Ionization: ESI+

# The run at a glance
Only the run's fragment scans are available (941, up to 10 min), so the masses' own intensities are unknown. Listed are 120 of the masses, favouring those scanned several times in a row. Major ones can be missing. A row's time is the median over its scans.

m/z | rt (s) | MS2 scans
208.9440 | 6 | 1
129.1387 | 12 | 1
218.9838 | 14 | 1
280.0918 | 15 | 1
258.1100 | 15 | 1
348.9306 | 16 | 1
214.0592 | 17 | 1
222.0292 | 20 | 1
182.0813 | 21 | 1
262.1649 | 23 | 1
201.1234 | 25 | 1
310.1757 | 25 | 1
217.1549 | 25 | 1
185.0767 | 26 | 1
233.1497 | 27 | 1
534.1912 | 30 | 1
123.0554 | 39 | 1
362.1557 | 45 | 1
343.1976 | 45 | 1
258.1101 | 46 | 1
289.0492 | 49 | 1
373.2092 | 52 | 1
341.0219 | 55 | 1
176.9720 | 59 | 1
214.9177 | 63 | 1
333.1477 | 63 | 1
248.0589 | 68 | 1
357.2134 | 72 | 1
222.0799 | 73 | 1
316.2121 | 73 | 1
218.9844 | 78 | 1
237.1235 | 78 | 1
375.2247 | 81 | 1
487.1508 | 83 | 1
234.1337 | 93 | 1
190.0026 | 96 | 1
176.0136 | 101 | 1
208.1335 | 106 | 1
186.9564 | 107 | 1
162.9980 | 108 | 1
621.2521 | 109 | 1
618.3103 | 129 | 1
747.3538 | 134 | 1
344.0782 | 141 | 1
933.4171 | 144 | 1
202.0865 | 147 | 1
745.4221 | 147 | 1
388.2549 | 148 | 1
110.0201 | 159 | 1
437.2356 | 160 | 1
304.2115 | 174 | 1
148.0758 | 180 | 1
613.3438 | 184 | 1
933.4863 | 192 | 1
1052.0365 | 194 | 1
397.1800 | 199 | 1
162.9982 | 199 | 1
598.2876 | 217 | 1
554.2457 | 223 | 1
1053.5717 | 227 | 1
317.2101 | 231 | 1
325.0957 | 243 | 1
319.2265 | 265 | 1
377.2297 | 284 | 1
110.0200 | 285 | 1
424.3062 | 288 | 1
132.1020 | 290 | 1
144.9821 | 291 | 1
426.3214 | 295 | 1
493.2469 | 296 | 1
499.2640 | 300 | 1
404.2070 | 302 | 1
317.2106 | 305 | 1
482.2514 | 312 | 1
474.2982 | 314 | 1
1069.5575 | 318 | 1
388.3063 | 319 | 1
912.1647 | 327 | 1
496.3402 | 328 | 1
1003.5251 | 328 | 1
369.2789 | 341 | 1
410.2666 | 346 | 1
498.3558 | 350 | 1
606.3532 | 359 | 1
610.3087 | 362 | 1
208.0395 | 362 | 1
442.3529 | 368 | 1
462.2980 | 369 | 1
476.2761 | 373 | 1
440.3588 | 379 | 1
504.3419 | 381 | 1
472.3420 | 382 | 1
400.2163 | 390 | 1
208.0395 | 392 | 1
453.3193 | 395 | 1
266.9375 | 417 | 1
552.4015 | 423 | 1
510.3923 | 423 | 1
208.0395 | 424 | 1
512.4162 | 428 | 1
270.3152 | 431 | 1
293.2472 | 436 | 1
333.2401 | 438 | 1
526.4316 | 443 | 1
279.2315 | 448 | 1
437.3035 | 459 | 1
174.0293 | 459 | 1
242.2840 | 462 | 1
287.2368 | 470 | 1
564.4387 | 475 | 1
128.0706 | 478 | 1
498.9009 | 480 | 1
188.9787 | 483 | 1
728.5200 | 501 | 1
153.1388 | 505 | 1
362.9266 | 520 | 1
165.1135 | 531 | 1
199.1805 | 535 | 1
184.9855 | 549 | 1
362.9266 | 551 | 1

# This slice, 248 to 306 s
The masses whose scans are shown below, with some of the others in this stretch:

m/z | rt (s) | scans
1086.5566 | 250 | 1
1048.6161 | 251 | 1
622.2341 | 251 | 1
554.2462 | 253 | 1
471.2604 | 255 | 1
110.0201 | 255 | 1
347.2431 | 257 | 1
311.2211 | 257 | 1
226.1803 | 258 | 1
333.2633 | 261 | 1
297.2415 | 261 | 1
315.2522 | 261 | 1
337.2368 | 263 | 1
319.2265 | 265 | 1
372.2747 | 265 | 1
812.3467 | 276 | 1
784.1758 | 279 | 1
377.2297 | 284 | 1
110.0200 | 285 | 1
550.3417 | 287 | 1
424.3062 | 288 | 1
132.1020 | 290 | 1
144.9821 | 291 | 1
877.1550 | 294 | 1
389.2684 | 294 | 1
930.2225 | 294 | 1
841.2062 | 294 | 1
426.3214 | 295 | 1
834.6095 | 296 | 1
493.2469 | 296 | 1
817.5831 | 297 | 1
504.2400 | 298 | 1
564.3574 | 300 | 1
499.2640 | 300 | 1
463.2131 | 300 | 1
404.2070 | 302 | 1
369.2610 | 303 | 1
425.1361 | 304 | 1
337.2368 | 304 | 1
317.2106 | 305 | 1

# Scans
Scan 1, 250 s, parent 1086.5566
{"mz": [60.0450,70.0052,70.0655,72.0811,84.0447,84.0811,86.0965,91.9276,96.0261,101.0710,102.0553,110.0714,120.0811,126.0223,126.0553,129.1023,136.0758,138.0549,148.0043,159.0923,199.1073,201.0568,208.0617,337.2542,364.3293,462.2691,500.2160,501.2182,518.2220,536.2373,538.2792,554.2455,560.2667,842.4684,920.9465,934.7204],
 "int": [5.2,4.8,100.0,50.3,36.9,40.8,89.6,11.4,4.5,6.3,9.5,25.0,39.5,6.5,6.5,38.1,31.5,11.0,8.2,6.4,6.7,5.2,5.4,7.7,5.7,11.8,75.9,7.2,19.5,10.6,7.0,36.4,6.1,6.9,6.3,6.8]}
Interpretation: Low-mass fragments fit 120.0811 C8H10N+, 86.0965 C5H12N+, 84.0811 C5H10N+, 72.0811 C4H10N+, 70.0655 C4H8N+. Formula: undetermined. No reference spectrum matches.

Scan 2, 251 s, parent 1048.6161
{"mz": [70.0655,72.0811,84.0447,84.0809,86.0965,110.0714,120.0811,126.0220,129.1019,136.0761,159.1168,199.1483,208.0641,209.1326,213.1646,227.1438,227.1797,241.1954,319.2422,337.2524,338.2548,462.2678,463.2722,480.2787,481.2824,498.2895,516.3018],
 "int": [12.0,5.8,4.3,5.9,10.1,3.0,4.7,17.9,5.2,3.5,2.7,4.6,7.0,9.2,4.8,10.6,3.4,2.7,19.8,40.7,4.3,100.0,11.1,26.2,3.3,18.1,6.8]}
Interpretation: The ion is C52H94N3O14S2+. Another ion of the same compound would help confirm this.

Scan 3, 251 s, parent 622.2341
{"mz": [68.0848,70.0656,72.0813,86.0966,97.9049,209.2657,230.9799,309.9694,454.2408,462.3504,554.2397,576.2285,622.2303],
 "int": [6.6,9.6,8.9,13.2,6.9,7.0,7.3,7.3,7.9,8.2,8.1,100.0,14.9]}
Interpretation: Losses from the precursor: CH2O2 to 576.2285. Low-mass fragments fit 86.0966 C5H12N+, 72.0813 C4H10N+, 70.0656 C4H8N+. Formula: undetermined. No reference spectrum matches.

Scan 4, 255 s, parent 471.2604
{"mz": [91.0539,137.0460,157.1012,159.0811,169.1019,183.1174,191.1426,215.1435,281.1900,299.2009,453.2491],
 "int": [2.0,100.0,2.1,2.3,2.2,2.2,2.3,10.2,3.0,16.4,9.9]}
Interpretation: Ion formula probably C25H35N4O5+.

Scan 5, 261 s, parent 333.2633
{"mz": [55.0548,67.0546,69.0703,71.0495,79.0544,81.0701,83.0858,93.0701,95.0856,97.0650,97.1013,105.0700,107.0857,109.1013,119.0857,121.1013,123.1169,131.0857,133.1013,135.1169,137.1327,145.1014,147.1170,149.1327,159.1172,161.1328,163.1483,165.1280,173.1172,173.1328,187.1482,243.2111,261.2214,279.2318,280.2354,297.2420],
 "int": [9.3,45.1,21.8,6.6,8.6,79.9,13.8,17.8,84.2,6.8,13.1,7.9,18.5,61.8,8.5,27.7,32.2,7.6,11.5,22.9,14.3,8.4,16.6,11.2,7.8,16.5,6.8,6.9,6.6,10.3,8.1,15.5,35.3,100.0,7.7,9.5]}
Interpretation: Likely formula C18H36O5 ([M+H]+, ion C18H37O5+). Likely class: Fatty Acyls.
Structure candidates for C18H36O5 [M+H]+, most likely first: CCCCCC(O)C(O)CC(O)CCCCCCCCC(=O)O (in silico) (5%) | 9,10,13-trihydroxystearic acid, CCCCCC(O)CCC(O)C(O)CCCCCCCC(=O)O (4%) | 9,12,13-trihydroxyoctadecanoic acid, CCCCCC(O)C(O)CCC(O)CCCCCCCC(=O)O (in silico) (3%) | not listed (88%)

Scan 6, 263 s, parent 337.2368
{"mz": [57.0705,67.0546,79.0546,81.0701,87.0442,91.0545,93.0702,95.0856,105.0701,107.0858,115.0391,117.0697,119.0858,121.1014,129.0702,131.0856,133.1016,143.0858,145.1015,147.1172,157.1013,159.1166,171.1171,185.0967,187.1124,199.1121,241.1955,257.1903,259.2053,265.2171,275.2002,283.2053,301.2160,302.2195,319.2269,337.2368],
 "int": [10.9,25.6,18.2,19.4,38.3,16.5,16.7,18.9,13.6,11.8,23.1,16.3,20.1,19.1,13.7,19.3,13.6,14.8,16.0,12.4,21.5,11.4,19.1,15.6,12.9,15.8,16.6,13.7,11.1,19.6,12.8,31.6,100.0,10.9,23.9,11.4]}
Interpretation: The ion is C20H33O4+.

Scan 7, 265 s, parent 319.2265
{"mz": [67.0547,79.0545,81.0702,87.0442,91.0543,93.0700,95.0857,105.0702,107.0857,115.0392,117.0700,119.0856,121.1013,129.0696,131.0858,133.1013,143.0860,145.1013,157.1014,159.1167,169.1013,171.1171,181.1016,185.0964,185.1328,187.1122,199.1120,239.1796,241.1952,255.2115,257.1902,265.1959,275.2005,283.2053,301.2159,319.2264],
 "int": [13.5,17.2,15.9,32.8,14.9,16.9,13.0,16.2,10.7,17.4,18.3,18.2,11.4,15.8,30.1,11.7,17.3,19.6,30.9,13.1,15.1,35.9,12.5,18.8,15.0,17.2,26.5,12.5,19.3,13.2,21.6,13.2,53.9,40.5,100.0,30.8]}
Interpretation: The ion is C20H31O3+.

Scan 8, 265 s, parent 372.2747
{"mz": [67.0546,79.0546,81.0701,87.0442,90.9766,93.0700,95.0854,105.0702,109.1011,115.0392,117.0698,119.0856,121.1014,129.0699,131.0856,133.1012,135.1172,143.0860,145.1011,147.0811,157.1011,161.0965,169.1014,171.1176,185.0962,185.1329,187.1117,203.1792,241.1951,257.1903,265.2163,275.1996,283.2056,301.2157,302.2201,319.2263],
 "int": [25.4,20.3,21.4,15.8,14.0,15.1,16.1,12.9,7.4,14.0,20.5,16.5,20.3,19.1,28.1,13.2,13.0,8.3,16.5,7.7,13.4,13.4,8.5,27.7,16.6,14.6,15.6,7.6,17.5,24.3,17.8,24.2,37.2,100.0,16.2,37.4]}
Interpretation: [M+NH4]+ of C20H34O5. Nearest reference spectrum dinoprost, CCCCCC(O)C=CC1C(O)CC(O)C1CC=CCCCC(=O)O; the fit is partial, so an isomer is as likely.

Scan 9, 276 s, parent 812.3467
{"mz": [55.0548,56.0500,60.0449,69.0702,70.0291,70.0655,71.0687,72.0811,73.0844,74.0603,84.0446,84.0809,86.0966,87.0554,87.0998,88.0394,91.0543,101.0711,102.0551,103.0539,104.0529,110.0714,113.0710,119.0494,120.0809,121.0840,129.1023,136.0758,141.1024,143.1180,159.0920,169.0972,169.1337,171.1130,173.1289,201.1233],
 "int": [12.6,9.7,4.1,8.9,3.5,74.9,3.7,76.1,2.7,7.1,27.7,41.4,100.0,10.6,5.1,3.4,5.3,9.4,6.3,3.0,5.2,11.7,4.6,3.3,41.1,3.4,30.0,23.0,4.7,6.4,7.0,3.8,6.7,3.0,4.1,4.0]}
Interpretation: Low-mass fragments fit 120.0809 C8H10N+, 86.0966 C5H12N+, 84.0809 C5H10N+, 72.0811 C4H10N+, 70.0655 C4H8N+. Formula: undetermined. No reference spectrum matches.

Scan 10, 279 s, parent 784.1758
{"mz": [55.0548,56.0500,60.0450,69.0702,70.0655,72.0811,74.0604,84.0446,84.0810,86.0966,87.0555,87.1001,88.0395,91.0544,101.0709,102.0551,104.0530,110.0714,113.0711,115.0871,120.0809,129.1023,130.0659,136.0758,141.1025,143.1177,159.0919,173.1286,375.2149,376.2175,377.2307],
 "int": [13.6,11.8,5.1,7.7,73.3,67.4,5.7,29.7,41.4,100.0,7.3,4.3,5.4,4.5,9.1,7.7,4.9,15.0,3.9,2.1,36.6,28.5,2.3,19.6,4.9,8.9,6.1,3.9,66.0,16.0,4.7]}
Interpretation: Low-mass fragments fit 120.0809 C8H10N+, 86.0966 C5H12N+, 84.0810 C5H10N+, 72.0811 C4H10N+, 70.0655 C4H8N+. Formula: undetermined. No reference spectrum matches.

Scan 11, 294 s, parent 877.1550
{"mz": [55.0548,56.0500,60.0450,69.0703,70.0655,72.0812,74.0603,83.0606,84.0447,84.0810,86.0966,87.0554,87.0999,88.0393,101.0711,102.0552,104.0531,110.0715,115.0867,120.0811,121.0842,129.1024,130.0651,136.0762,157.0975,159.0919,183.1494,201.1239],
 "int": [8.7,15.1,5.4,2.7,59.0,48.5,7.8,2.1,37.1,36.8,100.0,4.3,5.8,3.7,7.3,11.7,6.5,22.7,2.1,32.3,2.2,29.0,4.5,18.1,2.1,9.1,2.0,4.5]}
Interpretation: Low-mass fragments fit 86.0966 C5H12N+, 84.0810 C5H10N+, 84.0447 C4H6NO+, 72.0812 C4H10N+, 70.0655 C4H8N+. Formula: undetermined. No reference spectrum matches.

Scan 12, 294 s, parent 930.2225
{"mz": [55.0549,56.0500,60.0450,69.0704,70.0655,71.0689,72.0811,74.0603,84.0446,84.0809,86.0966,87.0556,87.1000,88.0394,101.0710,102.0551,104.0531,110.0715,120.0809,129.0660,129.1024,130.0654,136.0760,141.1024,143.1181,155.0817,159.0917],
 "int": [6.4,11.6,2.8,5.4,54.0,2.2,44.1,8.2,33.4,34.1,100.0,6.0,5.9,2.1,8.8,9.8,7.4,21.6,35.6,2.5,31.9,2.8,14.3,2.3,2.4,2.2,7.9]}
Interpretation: Low-mass fragments fit 120.0809 C8H10N+, 86.0966 C5H12N+, 84.0809 C5H10N+, 72.0811 C4H10N+, 70.0655 C4H8N+. Formula: undetermined. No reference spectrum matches.

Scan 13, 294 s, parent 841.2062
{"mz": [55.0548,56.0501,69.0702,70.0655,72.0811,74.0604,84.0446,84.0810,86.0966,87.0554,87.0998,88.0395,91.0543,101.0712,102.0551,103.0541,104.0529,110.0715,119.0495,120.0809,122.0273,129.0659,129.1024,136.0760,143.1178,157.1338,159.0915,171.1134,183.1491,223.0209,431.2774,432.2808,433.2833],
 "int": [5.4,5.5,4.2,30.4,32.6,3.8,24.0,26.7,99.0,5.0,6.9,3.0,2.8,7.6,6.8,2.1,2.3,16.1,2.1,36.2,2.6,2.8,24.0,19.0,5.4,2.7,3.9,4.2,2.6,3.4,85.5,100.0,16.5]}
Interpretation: Low-mass fragments fit 120.0809 C8H10N+, 86.0966 C5H12N+, 84.0810 C5H10N+, 72.0811 C4H10N+, 70.0655 C4H8N+. Formula: undetermined. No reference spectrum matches.

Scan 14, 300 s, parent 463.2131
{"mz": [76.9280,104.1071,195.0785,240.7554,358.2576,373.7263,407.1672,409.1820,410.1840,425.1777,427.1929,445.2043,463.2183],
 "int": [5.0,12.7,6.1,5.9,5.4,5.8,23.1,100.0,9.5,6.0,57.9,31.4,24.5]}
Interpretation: Losses from the precursor: 2 H2O to 427.1929, 3 H2O to 409.1820. Low-mass fragments fit 104.1071 C5H14NO+. Formula candidates: C16H35N2O13+ 0.52. Top candidate: [M+H]+ of C16H34N2O13. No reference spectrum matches.

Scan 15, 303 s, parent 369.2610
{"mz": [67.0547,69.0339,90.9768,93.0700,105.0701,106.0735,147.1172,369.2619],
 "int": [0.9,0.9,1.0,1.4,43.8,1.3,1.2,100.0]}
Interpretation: Likely formula C19H38O5 ([M+Na]+, ion C19H38NaO5+). Another ion of the same compound would help confirm this.

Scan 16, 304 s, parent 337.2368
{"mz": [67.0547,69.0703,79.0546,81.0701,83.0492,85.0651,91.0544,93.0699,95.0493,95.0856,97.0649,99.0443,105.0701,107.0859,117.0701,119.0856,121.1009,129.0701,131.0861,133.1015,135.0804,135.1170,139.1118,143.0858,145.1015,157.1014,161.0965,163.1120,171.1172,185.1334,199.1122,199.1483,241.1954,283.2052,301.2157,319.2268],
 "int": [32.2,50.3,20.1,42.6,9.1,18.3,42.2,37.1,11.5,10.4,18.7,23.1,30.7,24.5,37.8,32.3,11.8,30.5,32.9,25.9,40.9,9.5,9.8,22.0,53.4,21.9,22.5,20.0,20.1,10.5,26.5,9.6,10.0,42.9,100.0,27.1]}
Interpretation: Likely formula C20H32O4 ([M+H]+, ion C20H33O4+).
Structure candidates for C20H32O4 [M+H]+, most likely first: PGB1, CCCCCC(O)C=CC1=C(CCCCCCC(=O)O)C(=O)CC1 (11%) | not listed (89%)

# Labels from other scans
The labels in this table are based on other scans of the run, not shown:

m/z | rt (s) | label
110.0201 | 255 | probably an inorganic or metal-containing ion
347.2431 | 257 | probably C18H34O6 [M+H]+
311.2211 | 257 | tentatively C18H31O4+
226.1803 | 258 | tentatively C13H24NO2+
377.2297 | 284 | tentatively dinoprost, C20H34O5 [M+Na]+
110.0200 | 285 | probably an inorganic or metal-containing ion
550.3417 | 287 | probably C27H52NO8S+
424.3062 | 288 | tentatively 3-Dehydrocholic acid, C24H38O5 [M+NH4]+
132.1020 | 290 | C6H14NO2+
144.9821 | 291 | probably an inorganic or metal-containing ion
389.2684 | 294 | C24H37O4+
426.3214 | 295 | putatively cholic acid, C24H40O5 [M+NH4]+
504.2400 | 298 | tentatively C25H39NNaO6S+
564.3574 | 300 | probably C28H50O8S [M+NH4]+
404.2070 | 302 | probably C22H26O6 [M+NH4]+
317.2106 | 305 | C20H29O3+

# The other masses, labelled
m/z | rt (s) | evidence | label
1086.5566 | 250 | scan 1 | not assigned
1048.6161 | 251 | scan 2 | probably C52H94N3O14S2+
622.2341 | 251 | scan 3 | not assigned
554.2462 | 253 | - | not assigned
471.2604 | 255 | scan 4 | tentatively C25H35N4O5+
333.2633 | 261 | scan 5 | probably C18H36O5 [M+H]+
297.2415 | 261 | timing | probably [M+H-2H2O]+ of the molecule that gives 333.2633 (C18H36O5)
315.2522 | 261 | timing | probably [M+H-H2O]+ of the molecule that gives 333.2633 (C18H36O5)
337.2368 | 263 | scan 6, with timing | probably [M+H-H2O]+ of the molecule that gives 372.2747 (tentatively dinoprost or an isomer)
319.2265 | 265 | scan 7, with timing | probably [M+H-2H2O]+ of the molecule that gives 372.2747 (tentatively dinoprost or an isomer)
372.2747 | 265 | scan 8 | tentatively dinoprost or an isomer, C20H34O5 [M+NH4]+
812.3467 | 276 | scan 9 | not assigned
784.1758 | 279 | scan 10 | not assigned
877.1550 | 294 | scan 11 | not assigned
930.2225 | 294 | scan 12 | not assigned
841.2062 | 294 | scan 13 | not assigned
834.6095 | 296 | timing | probably [2M+NH4]+ of the molecule that gives 426.3214 (putatively cholic acid)
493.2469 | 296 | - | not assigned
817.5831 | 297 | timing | probably [2M+H]+ of the molecule that gives 426.3214 (putatively cholic acid)
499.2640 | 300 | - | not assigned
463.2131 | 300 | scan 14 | not assigned
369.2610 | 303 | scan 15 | probably C19H38O5 [M+Na]+
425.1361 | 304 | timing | probably [M+K]+ of the molecule that gives 404.2070 (C22H26O6)
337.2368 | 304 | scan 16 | probably C20H32O4 [M+H]+

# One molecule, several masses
- At 261 s, 3 masses probably come from one molecule, C18H36O5: 333.2633 [M+H]+, 315.2522 [M+H-H2O]+ and 297.2415 [M+H-2H2O]+.
- At 265 s, 3 masses probably come from one molecule, tentatively dinoprost or an isomer (C20H34O5): 372.2747 [M+NH4]+, 337.2368 [M+H-H2O]+ and 319.2265 [M+H-2H2O]+.
- At 295 s, 3 masses probably come from one molecule, putatively cholic acid (C24H40O5): 426.3214 [M+NH4]+, 817.5831 [2M+H]+ and 834.6095 [2M+NH4]+.
- At 302 s, 2 masses probably come from one molecule, C22H26O6: 404.2070 [M+NH4]+ and 425.1361 [M+K]+.